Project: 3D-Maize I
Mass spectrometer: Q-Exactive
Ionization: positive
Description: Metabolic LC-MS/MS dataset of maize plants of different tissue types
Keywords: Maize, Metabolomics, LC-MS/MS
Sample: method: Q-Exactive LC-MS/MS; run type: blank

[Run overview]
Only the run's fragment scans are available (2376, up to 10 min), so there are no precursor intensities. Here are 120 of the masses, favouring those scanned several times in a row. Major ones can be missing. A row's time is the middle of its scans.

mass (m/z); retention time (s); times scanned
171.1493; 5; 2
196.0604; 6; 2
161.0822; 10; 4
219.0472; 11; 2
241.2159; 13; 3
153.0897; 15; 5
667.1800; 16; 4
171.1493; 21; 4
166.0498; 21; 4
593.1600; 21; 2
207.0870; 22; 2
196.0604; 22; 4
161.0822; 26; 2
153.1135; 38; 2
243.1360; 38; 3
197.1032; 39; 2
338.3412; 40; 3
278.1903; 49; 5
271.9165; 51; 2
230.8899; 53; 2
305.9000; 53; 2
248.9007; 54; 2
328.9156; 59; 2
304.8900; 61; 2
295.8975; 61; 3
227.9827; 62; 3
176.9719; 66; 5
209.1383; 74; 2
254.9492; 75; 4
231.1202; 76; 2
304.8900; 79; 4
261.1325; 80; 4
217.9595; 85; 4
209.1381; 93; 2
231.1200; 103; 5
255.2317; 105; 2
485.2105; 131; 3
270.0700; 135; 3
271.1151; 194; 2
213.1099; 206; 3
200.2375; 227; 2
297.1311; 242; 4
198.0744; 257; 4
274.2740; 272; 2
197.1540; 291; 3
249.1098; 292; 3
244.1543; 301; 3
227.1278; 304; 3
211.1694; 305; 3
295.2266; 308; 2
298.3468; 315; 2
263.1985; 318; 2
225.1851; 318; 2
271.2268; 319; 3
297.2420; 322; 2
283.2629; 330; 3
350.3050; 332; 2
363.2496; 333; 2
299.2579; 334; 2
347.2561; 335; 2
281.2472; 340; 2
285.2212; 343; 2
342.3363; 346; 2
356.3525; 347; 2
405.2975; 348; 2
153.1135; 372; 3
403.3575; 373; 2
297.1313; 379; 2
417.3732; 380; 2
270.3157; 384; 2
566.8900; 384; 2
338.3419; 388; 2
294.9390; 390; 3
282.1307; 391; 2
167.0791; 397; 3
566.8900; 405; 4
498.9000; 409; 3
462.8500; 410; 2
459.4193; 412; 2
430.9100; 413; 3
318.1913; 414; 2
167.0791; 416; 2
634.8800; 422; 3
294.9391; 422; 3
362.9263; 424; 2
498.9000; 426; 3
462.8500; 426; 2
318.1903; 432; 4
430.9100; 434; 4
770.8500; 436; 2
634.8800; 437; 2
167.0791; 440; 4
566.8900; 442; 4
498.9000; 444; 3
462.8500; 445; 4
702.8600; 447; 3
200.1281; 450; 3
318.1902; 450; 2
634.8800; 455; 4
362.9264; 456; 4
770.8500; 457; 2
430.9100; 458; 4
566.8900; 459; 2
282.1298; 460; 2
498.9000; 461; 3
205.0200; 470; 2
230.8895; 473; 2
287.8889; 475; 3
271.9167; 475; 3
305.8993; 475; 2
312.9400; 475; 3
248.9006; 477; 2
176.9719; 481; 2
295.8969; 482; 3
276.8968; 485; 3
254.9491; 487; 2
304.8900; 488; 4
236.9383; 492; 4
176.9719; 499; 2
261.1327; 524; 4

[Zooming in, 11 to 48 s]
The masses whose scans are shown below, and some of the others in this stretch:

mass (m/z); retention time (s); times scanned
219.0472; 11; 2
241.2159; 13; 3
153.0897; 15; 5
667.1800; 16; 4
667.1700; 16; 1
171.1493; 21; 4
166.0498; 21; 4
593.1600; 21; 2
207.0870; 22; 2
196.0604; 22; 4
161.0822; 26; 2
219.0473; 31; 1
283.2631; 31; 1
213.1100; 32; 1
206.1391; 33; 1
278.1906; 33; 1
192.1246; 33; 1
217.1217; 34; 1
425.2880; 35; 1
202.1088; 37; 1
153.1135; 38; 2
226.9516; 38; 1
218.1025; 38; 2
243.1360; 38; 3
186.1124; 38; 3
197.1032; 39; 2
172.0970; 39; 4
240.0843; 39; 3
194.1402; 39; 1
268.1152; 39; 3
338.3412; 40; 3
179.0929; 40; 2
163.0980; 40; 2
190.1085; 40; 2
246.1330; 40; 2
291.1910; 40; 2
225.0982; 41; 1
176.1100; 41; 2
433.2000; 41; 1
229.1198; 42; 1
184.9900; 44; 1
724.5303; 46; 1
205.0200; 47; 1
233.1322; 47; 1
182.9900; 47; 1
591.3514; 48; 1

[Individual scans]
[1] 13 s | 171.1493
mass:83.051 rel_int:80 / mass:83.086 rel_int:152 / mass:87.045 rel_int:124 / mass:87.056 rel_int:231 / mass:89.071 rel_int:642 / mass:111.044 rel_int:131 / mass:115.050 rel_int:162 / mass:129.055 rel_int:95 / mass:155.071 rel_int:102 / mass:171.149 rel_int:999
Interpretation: Likely formula C9H18N2O ([M+H]+, ion C9H19N2O+).
Fragment ions: m/z 83.051 C5H7O+ (loss of C4H12N2) | m/z 83.086 C6H11+ (loss of C3H8N2O) | m/z 87.056 C3H7N2O+ (loss of C6H12) | m/z 89.071 C3H9N2O+ (loss of C6H10) | m/z 171.149 C9H19N2O+ precursor

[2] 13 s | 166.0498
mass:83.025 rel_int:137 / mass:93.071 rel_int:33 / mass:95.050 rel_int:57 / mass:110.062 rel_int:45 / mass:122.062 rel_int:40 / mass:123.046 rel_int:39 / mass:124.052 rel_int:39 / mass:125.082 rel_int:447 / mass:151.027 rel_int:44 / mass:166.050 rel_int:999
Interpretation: Tentative composition C8H8NO3+.

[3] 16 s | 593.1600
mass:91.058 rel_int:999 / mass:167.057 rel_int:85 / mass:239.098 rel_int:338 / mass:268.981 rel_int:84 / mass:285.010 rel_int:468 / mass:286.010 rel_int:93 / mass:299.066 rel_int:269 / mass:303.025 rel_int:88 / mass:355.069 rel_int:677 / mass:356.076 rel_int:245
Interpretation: Likely siloxane background ion.

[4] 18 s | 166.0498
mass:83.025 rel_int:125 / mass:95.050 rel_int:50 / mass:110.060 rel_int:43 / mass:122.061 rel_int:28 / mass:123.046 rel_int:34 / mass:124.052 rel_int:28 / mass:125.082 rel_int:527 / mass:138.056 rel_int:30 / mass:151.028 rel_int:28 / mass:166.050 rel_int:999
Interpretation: Tentative composition C8H8NO3+.

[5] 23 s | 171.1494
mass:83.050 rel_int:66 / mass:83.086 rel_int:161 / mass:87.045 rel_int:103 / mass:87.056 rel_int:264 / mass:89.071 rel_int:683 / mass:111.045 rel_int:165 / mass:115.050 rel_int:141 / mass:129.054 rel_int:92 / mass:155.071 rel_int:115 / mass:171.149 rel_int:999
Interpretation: Tentative composition C9H19N2O+.
Candidates for C9H18N2O [M+H]+, with the chance of each: 2-amino-N-cyclohexylpropanamide, CC(N)C(=O)NC1CCCCC1: 0.08 | 3-Cyclohexyl-1,1-dimethylurea, CN(C)C(=O)NC1CCCCC1: 0.06 | other: 0.86
Fragment ions: m/z 83.050 C5H7O+ (loss of C4H12N2) | m/z 83.086 C6H11+ (loss of C3H8N2O) | m/z 87.056 C3H7N2O+ (loss of C6H12) | m/z 89.071 C3H9N2O+ (loss of C6H10) | m/z 171.149 C9H19N2O+ precursor

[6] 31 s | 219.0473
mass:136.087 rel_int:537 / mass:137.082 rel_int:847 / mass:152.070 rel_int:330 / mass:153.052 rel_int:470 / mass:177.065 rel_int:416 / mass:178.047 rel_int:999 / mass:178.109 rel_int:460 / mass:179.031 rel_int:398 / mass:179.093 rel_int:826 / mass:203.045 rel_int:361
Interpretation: Formula: undetermined. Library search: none.

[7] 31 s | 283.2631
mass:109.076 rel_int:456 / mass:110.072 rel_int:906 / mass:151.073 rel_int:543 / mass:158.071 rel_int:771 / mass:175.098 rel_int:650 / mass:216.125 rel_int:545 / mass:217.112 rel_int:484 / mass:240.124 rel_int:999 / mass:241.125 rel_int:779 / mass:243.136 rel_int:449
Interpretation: Tentative composition C18H35O2+. Much of the strong signal is not assigned to this ion.

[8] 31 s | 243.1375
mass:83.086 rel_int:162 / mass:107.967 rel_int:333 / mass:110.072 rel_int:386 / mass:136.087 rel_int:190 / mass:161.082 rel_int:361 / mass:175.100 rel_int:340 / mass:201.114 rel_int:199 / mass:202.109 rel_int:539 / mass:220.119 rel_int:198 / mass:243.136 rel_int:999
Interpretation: By mass alone: 110.072 C5H8N3+, 83.086 C6H11+. Formula: undetermined. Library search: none.

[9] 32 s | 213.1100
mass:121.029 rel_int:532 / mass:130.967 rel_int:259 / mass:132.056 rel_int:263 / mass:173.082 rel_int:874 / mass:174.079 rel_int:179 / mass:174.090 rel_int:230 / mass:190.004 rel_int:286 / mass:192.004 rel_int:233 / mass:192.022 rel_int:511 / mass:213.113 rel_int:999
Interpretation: By mass alone: 132.056 C7H6N3+. Formula: undetermined. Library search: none.

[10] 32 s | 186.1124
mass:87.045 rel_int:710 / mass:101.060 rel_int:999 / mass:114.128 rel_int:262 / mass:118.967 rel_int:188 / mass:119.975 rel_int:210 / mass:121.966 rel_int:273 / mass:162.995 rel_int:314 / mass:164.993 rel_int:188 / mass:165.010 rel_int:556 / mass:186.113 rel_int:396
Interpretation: Ion formula C9H16NO3+; adduct and structure open. Another ion of the same compound would help confirm this. Much of the strong signal is not assigned to this ion.

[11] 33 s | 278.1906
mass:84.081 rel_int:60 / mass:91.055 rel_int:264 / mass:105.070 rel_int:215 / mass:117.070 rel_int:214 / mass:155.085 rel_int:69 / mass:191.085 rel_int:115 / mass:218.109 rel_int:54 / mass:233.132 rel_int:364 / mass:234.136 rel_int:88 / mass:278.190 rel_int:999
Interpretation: By mass alone: 117.070 C9H9+, 105.070 C8H9+, 91.055 C7H7+, 84.081 C5H10N+. Formula: undetermined. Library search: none.

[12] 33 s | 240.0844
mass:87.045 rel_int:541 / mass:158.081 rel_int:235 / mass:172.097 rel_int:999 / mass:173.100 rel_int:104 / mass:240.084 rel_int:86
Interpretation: Likely formula C9H15NO5 ([M+Na]+, ion C9H15NNaO5+). Likely class: Carboxylic acids and derivatives. Another ion of the same compound would help confirm this.
Fragment ions: m/z 87.045 C4H7O2+ (loss of C5H8NNaO3) | m/z 158.081 C7H12NO3+ (loss of C2H3NaO2) | m/z 172.097 C8H14NO3+ (loss of CHNaO2) | m/z 240.084 C9H15NNaO5+ precursor

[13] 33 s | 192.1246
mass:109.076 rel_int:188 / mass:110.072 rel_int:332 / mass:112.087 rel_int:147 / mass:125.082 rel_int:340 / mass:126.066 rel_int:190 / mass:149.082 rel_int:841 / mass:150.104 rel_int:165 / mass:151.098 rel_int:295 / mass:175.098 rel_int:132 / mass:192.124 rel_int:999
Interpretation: Ion formula C9H14N5+; adduct and structure open.
Fragment ions: m/z 109.076 C6H9N2+ (loss of C3H5N3) | m/z 110.072 C5H8N3+ (loss of C4H6N2) | m/z 112.087 C5H10N3+ (loss of C4H4N2) | m/z 125.082 C5H9N4+ (loss of C4H5N) | m/z 149.082 C7H9N4+ (loss of C2H5N) | m/z 151.098 C7H11N4+ (loss of C2H3N) | m/z 175.098 C9H11N4+ (loss of NH3) | m/z 192.124 C9H14N5+ precursor

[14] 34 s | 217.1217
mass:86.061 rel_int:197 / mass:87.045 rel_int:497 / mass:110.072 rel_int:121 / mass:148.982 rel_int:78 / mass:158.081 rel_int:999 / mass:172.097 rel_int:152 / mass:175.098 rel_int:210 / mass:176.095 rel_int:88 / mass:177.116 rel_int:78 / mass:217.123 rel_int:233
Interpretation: By mass alone: 110.072 C5H8N3+, 87.045 C4H7O2+. Formula: undetermined. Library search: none.

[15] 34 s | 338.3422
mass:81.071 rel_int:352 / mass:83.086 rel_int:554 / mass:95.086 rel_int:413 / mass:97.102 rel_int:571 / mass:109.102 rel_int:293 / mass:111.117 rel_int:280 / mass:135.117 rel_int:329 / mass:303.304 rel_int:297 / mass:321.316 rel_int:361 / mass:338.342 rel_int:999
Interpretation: Likely formula C22H43NO ([M+H]+, ion C22H44NO+). Likely class: Fatty Acyls.
Fragment ions: m/z 81.071 C6H9+ | m/z 83.086 C6H11+ | m/z 95.086 C7H11+ | m/z 97.102 C7H13+ | m/z 109.102 C8H13+ | m/z 111.117 C8H15+ | m/z 135.117 C10H15+ | m/z 321.316 C22H41O+ (loss of NH3) | m/z 338.342 C22H44NO+ precursor

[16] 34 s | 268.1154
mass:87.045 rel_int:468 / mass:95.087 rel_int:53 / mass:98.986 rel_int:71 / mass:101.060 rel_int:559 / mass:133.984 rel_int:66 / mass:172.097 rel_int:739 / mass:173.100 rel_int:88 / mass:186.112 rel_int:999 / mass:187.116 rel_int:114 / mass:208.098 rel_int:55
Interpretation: Tentative composition C11H19NNaO5+. Another ion of the same compound would help confirm this.
Fragment ions: m/z 87.045 C4H7O2+ (loss of C7H12NNaO3) | m/z 95.087 C7H11+ (loss of C4H8NNaO5) | m/z 101.060 C5H9O2+ (loss of C6H10NNaO3) | m/z 172.097 C8H14NO3+ (loss of C3H5NaO2) | m/z 186.112 C9H16NO3+ (loss of C2H3NaO2) | m/z 208.098 C11H14NO3+

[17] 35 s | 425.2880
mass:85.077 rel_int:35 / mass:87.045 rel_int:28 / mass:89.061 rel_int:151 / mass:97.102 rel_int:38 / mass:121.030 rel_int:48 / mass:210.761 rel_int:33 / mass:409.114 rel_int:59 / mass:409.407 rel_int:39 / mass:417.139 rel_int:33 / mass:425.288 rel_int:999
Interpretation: Tentatively Span 40, CCCCCCCCCCCCCCCC(=O)OCC(O)C1OCC(O)C1O or a related isomer (C22H42O6, [M+Na]+).
Fragment ions: m/z 87.045 C4H7O2+ | m/z 97.102 C7H13+ | m/z 121.030 C7H5O2+ | m/z 425.288 C22H42NaO6+ precursor

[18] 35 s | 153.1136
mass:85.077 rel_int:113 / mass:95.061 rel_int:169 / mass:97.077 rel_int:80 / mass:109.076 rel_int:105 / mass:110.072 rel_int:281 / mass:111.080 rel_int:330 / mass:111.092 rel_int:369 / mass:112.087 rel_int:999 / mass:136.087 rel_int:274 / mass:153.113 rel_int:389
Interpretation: Ion formula C7H13N4+; adduct and structure open.
Fragment ions: m/z 85.077 C4H9N2+ (loss of C3H4N2) | m/z 95.061 C5H7N2+ (loss of C2H6N2) | m/z 97.077 C5H9N2+ (loss of C2H4N2) | m/z 109.076 C6H9N2+ (loss of CH4N2) | m/z 110.072 C5H8N3+ (loss of C2H5N) | m/z 111.092 C6H11N2+ (loss of CH2N2) | m/z 112.087 C5H10N3+ (loss of C2H3N) | m/z 136.087 C7H10N3+ (loss of NH3) | m/z 153.113 C7H13N4+ precursor

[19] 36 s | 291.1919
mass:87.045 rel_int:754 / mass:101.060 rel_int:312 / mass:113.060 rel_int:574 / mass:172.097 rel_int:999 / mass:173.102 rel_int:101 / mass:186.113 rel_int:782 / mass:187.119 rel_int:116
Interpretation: Formula candidates: C13H27N2O5+ 0.63. Top candidate: [M+H]+ of C13H26N2O5. If C13H27N2O5+: fragment formulas: 186.113 C9H16NO3+, 172.097 C8H14NO3+, 113.060 C6H9O2+, 101.060 C5H9O2+, 87.045 C4H7O2+. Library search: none.

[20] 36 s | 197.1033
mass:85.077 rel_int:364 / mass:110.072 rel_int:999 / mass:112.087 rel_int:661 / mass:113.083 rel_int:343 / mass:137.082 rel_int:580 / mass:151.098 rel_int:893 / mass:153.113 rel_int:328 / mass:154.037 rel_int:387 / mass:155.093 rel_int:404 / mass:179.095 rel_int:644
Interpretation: Ion formula C8H13N4O2+; adduct and structure open. Another ion of the same compound would help confirm this.
Fragment ions: m/z 85.077 C4H9N2+ (loss of C4H4N2O2) | m/z 110.072 C5H8N3+ (loss of C3H5NO2) | m/z 112.087 C5H10N3+ (loss of C3H3NO2) | m/z 113.083 C4H9N4+ (loss of C4H4O2) | m/z 137.082 C6H9N4+ (loss of C2H4O2) | m/z 151.098 C7H11N4+ (loss of CH2O2) | m/z 153.113 C7H13N4+ (loss of CO2) | m/z 155.093 C6H11N4O+ (loss of C2H2O)

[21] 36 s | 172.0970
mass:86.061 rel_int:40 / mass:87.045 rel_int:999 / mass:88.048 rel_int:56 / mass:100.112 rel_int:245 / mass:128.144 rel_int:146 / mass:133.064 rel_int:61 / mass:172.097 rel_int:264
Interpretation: Ion formula C8H14NO3+; adduct and structure open.
Fragment ions: m/z 86.061 C4H8NO+ (loss of C4H6O2) | m/z 87.045 C4H7O2+ (loss of C4H7NO) | m/z 100.112 C6H14N+ (loss of C2O3) | m/z 172.097 C8H14NO3+ precursor

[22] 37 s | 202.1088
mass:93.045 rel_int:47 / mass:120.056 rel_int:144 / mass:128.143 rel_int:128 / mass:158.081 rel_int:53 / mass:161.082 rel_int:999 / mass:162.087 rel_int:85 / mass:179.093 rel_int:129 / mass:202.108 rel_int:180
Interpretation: Ion formula C10H12N5+; adduct and structure open.
Fragment ions: m/z 93.045 C5H5N2+ (loss of C5H7N3) | m/z 120.056 C6H6N3+ (loss of C4H6N2) | m/z 161.082 C8H9N4+ (loss of C2H3N) | m/z 202.108 C10H12N5+ precursor

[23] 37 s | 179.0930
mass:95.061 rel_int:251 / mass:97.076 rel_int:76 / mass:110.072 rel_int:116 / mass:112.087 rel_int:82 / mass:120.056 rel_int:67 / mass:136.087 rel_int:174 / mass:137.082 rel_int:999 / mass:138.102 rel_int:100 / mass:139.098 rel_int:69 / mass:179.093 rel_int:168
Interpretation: Ion formula C8H11N4O+; adduct and structure open.
Fragment ions: m/z 95.061 C5H7N2+ (loss of C3H4N2O) | m/z 97.076 C5H9N2+ (loss of C3H2N2O) | m/z 110.072 C5H8N3+ (loss of C3H3NO) | m/z 112.087 C5H10N3+ (loss of C3HNO) | m/z 120.056 C6H6N3+ (loss of C2H5NO) | m/z 136.087 C7H10N3+ (loss of HNCO) | m/z 137.082 C6H9N4+ (loss of C2H2O) | m/z 179.093 C8H11N4O+ precursor

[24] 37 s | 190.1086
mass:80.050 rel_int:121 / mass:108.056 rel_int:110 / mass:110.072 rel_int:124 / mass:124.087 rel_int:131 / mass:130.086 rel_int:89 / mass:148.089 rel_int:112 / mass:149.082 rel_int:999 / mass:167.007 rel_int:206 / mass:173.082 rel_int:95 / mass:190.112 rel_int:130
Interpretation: Ion formula C9H12N5+; adduct and structure open.
Fragment ions: m/z 80.050 C5H6N+ (loss of C4H6N4) | m/z 108.056 C5H6N3+ (loss of C4H6N2) | m/z 110.072 C5H8N3+ (loss of C4H4N2) | m/z 124.087 C6H10N3+ (loss of C3H2N2) | m/z 149.082 C7H9N4+ (loss of C2H3N) | m/z 190.112 C9H12N5+ precursor

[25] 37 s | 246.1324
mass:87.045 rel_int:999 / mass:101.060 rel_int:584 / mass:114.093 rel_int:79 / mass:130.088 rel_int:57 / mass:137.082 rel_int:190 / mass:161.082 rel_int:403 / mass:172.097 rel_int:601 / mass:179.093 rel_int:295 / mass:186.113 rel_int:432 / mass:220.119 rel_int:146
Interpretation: Likely formula C11H19NO5 ([M+H]+, ion C11H20NO5+). Likely class: Carboxylic acids and derivatives.
Candidates for C11H19NO5 [M+H]+, with the chance of each: CCC(=O)OCCN(CCOC(C)=O)C(C)=O (in silico): 0.14 | CCC(=O)N(CCOC(C)=O)CCOC(C)=O (in silico): 0.05 | other: 0.81
Fragment ions: m/z 87.045 C4H7O2+ (loss of C7H13NO3) | m/z 101.060 C5H9O2+ (loss of C6H11NO3) | m/z 130.088 C6H12NO2+ (loss of C5H8O3) | m/z 137.082 C5H13O4+ (loss of C6H7NO) | m/z 161.082 C7H13O4+ (loss of C4H7NO) | m/z 172.097 C8H14NO3+ (loss of C3H6O2) | m/z 179.093 C7H15O5+ (loss of C4H5N) | m/z 186.113 C9H16NO3+ (loss of C2H4O2) | m/z 220.119 C9H18NO5+ (loss of C2H2)

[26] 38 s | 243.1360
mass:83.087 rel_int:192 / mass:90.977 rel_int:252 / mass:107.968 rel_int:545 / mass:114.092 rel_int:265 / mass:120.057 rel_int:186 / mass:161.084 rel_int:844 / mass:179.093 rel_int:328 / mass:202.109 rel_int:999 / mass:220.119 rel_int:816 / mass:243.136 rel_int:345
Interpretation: Ion formula C12H15N6+; adduct and structure open. Another ion of the same compound would help confirm this. Much of the strong signal is not assigned to this ion.

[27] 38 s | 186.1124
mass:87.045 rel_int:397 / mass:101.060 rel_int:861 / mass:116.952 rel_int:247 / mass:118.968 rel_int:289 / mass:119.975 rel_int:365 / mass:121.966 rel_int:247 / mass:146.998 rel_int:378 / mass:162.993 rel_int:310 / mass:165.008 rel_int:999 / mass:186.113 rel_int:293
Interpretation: Ion formula C9H16NO3+; adduct and structure open. Another ion of the same compound would help confirm this. Much of the strong signal is not assigned to this ion.

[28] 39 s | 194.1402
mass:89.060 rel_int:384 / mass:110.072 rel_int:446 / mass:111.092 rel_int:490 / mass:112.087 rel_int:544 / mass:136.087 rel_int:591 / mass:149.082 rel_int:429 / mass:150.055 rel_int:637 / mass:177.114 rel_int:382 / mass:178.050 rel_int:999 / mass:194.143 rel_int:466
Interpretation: Ion formula C9H16N5+; adduct and structure open.
Fragment ions: m/z 110.072 C5H8N3+ (loss of C4H8N2) | m/z 111.092 C6H11N2+ (loss of C3H5N3) | m/z 112.087 C5H10N3+ (loss of C4H6N2) | m/z 136.087 C7H10N3+ (loss of C2H6N2) | m/z 149.082 C7H9N4+ (loss of C2H7N) | m/z 194.143 C9H16N5+ precursor

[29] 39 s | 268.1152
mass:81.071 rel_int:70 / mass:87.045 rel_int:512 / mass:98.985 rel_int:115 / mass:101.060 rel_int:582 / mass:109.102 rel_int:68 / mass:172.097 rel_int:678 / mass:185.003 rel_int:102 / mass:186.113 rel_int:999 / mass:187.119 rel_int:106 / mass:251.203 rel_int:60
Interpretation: By mass alone: 109.102 C8H13+, 101.060 C5H9O2+, 87.045 C4H7O2+. Formula candidates: C11H17F3NO3+ 0.13. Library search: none.

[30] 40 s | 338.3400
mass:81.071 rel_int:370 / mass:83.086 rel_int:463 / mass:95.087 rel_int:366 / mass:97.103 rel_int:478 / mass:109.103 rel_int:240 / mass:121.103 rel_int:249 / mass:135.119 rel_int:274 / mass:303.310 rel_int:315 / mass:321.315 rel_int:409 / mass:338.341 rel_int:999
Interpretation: Losses from the precursor: NH3 to 321.315. By mass alone: 83.086 C6H11+. Formula: undetermined. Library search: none.

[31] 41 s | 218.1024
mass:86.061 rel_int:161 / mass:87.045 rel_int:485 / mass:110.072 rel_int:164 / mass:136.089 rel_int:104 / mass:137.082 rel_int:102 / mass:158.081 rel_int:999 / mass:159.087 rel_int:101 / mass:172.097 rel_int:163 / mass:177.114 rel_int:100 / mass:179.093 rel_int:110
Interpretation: Likely formula C9H15NO5 ([M+H]+, ion C9H16NO5+). Likely class: Carboxylic acids and derivatives.
Fragment ions: m/z 86.061 C4H8NO+ (loss of C5H8O4) | m/z 87.045 C4H7O2+ (loss of C5H9NO3) | m/z 137.082 C5H13O4+ (loss of C4H3NO) | m/z 158.081 C7H12NO3+ (loss of C2H4O2) | m/z 172.097 C8H14NO3+ (loss of CH2O2) | m/z 179.093 C7H15O5+ (loss of C2HN)

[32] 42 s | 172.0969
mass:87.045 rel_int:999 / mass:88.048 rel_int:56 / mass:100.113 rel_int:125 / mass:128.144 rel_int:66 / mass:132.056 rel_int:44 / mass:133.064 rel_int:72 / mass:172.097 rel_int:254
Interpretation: Ion formula C8H14NO3+; adduct and structure open.
Fragment ions: m/z 87.045 C4H7O2+ (loss of C4H7NO) | m/z 100.113 C6H14N+ (loss of C2O3) | m/z 172.097 C8H14NO3+ precursor

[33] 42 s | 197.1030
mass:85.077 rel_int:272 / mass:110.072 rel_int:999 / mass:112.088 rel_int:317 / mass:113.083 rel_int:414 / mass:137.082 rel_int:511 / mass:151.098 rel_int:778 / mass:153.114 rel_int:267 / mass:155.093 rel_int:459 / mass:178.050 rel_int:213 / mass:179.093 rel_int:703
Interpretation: Likely formula C8H12N4O2 ([M+H]+, ion C8H13N4O2+).
Candidates for C8H12N4O2 [M+H]+, with the chance of each: 2-acetamido-3-(1H-imidazol-5-yl)propanamide, CC(=O)NC(Cc1cnc[nH]1)C(N)=O: 0.09 | N-acetyl-2-amino-3-(1H-imidazol-5-yl)propanamide, CC(=O)NC(=O)C(N)Cc1cnc[nH]1: 0.06 | CC(=N)NC(Cc1cnc[nH]1)C(=O)O (in silico): 0.03 | other: 0.82
Fragment ions: m/z 85.077 C4H9N2+ (loss of C4H4N2O2) | m/z 110.072 C5H8N3+ (loss of C3H5NO2) | m/z 112.088 C5H10N3+ (loss of C3H3NO2) | m/z 113.083 C4H9N4+ (loss of C4H4O2) | m/z 137.082 C6H9N4+ (loss of C2H4O2) | m/z 151.098 C7H11N4+ (loss of CH2O2) | m/z 153.114 C7H13N4+ (loss of CO2) | m/z 155.093 C6H11N4O+ (loss of C2H2O) | m/z 179.093 C8H11N4O+ (loss of H2O)

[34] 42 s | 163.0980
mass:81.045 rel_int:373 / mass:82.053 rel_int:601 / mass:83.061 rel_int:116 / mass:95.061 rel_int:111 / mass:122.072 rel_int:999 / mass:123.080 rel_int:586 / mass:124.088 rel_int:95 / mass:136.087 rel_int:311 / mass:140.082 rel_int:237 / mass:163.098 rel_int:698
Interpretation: Ion formula C8H11N4+; adduct and structure open.
Fragment ions: m/z 81.045 C4H5N2+ (loss of C4H6N2) | m/z 83.061 C4H7N2+ (loss of C4H4N2) | m/z 95.061 C5H7N2+ (loss of C3H4N2) | m/z 122.072 C6H8N3+ (loss of C2H3N) | m/z 123.080 C6H9N3+• | m/z 124.088 C6H10N3+ (loss of C2HN) | m/z 136.087 C7H10N3+ (loss of HCN) | m/z 163.098 C8H11N4+ precursor

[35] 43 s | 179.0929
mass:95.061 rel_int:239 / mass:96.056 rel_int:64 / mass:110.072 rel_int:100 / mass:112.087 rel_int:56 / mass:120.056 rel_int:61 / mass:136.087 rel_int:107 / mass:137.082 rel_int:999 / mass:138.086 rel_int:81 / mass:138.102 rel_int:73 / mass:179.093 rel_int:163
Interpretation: Likely formula C8H10N4O ([M+H]+, ion C8H11N4O+).
Fragment ions: m/z 95.061 C5H7N2+ (loss of C3H4N2O) | m/z 96.056 C4H6N3+ (loss of C4H5NO) | m/z 110.072 C5H8N3+ (loss of C3H3NO) | m/z 112.087 C5H10N3+ (loss of C3HNO) | m/z 120.056 C6H6N3+ (loss of C2H5NO) | m/z 136.087 C7H10N3+ (loss of HNCO) | m/z 137.082 C6H9N4+ (loss of C2H2O) | m/z 179.093 C8H11N4O+ precursor

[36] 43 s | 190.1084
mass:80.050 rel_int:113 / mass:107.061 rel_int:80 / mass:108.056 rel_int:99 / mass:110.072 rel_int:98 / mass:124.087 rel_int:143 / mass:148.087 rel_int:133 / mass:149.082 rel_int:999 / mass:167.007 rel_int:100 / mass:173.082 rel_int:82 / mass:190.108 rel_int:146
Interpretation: Ion formula C9H12N5+; adduct and structure open.
Fragment ions: m/z 80.050 C5H6N+ (loss of C4H6N4) | m/z 107.061 C6H7N2+ (loss of C3H5N3) | m/z 108.056 C5H6N3+ (loss of C4H6N2) | m/z 110.072 C5H8N3+ (loss of C4H4N2) | m/z 124.087 C6H10N3+ (loss of C3H2N2) | m/z 148.087 C8H10N3+ (loss of CH2N2) | m/z 149.082 C7H9N4+ (loss of C2H3N) | m/z 190.108 C9H12N5+ precursor

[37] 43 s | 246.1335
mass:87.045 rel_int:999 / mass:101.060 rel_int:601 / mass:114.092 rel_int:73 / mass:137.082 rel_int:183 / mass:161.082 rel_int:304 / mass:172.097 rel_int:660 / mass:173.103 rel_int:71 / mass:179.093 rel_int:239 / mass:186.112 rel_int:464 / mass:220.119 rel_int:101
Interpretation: Likely formula C11H19NO5 ([M+H]+, ion C11H20NO5+).
Candidates for C11H19NO5 [M+H]+, with the chance of each: CCC(=O)OCCN(CCOC(C)=O)C(C)=O (in silico): 0.14 | CCC(=O)N(CCOC(C)=O)CCOC(C)=O (in silico): 0.05 | other: 0.81
Fragment ions: m/z 87.045 C4H7O2+ (loss of C7H13NO3) | m/z 101.060 C5H9O2+ (loss of C6H11NO3) | m/z 114.092 C6H12NO+ (loss of C5H8O4) | m/z 137.082 C5H13O4+ (loss of C6H7NO) | m/z 161.082 C7H13O4+ (loss of C4H7NO) | m/z 172.097 C8H14NO3+ (loss of C3H6O2) | m/z 179.093 C7H15O5+ (loss of C4H5N) | m/z 186.112 C9H16NO3+ (loss of C2H4O2) | m/z 220.119 C9H18NO5+ (loss of C2H2)

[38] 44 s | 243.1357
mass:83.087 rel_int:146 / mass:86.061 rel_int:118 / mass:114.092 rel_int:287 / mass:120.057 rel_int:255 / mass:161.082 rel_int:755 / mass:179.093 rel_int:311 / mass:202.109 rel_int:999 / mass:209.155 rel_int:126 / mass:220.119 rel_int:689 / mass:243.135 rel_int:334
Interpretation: Ion formula C12H15N6+; adduct and structure open. Another ion of the same compound would help confirm this.

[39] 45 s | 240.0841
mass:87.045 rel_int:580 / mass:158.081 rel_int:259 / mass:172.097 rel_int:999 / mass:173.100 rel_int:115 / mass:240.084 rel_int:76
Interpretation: Likely formula C9H15NO5 ([M+Na]+, ion C9H15NNaO5+). Another ion of the same compound would help confirm this.
Fragment ions: m/z 87.045 C4H7O2+ (loss of C5H8NNaO3) | m/z 158.081 C7H12NO3+ (loss of C2H3NaO2) | m/z 172.097 C8H14NO3+ (loss of CHNaO2) | m/z 240.084 C9H15NNaO5+ precursor

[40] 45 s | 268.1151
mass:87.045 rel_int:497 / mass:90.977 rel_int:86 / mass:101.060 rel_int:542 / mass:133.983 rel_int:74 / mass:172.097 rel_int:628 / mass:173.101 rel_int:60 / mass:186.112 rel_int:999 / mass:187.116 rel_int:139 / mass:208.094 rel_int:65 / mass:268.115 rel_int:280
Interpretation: Likely formula C11H19NO5 ([M+Na]+, ion C11H19NNaO5+). Likely class: Carboxylic acids and derivatives. Another ion of the same compound would help confirm this.
Fragment ions: m/z 87.045 C4H7O2+ (loss of C7H12NNaO3) | m/z 101.060 C5H9O2+ (loss of C6H10NNaO3) | m/z 172.097 C8H14NO3+ (loss of C3H5NaO2) | m/z 186.112 C9H16NO3+ (loss of C2H3NaO2) | m/z 208.094 C9H15NNaO3+ (loss of C2H4O2) | m/z 268.115 C11H19NNaO5+ precursor

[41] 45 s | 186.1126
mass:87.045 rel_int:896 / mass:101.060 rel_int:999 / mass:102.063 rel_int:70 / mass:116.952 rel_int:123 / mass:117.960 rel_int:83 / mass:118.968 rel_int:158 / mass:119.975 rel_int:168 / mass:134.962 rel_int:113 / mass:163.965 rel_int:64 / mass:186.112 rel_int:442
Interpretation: Ion formula C9H16NO3+; adduct and structure open. Another ion of the same compound would help confirm this.
Fragment ions: m/z 87.045 C4H7O2+ (loss of C5H9NO) | m/z 101.060 C5H9O2+ (loss of C4H7NO) | m/z 186.112 C9H16NO3+ precursor

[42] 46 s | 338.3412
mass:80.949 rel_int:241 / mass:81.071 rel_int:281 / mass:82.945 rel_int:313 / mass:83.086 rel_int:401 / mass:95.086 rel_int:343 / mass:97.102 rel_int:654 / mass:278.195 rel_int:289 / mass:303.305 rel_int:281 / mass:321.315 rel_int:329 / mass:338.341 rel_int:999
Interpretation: Losses from the precursor: H2O + NH3 to 303.305. Formula candidates: C22H44NO+ 0.58. Top candidate: [M+H]+ of C22H43NO. If C22H44NO+: fragment formulas: 303.305 C22H39+, 97.102 C7H13+, 95.086 C7H11+, 83.086 C6H11+, 81.071 C6H9+. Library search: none.

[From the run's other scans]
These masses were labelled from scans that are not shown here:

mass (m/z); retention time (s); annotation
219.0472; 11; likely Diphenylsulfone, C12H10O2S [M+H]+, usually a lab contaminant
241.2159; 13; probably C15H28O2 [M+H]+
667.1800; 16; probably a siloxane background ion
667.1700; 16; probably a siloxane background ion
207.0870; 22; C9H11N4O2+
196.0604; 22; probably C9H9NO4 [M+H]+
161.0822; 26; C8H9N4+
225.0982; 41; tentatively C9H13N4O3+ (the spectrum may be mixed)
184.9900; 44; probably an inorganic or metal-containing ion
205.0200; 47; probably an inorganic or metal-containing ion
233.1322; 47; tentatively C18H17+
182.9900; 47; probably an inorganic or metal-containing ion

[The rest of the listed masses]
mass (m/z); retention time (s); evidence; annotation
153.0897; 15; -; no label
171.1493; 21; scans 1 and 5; probably C9H18N2O [M+H]+
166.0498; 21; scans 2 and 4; tentatively C8H8NO3+
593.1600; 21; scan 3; probably a siloxane background ion
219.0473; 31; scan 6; no label
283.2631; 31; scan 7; tentatively C18H35O2+ (the spectrum may be mixed)
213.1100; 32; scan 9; no label
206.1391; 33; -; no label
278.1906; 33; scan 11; no label
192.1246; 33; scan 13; C9H14N5+
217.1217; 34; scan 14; no label
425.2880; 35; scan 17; tentatively Span 40 or an isomer, C22H42O6 [M+Na]+, usually a lab contaminant
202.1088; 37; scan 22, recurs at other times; C10H12N5+ (perhaps background, or a peak's tail)
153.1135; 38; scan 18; C7H13N4+
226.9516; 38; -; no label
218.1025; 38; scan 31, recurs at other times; probably C9H15NO5 [M+H]+ (perhaps background, or a peak's tail)
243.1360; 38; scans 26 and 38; probably C12H15N6+ (the spectrum may be mixed)
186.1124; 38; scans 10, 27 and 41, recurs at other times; probably C9H16NO3+ (the spectrum may be mixed) (perhaps background, or a peak's tail)
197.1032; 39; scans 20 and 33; probably C8H12N4O2 [M+H]+
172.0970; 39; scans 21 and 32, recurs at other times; C8H14NO3+ (perhaps background, or a peak's tail)
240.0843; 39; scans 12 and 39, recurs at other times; probably C9H15NO5 [M+Na]+ (perhaps background, or a peak's tail)
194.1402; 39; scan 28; C9H16N5+
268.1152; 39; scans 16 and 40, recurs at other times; probably C11H19NO5 [M+Na]+ (perhaps background, or a peak's tail)
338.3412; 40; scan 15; probably C22H43NO [M+H]+
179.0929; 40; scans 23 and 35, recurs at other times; probably C8H10N4O [M+H]+ (perhaps background, or a peak's tail)
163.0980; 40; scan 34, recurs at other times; C8H11N4+ (perhaps background, or a peak's tail)
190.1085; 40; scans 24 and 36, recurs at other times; C9H12N5+ (perhaps background, or a peak's tail)
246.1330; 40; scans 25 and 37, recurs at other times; probably C11H19NO5 [M+H]+ (perhaps background, or a peak's tail)
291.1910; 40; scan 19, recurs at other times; no label (perhaps background, or a peak's tail)
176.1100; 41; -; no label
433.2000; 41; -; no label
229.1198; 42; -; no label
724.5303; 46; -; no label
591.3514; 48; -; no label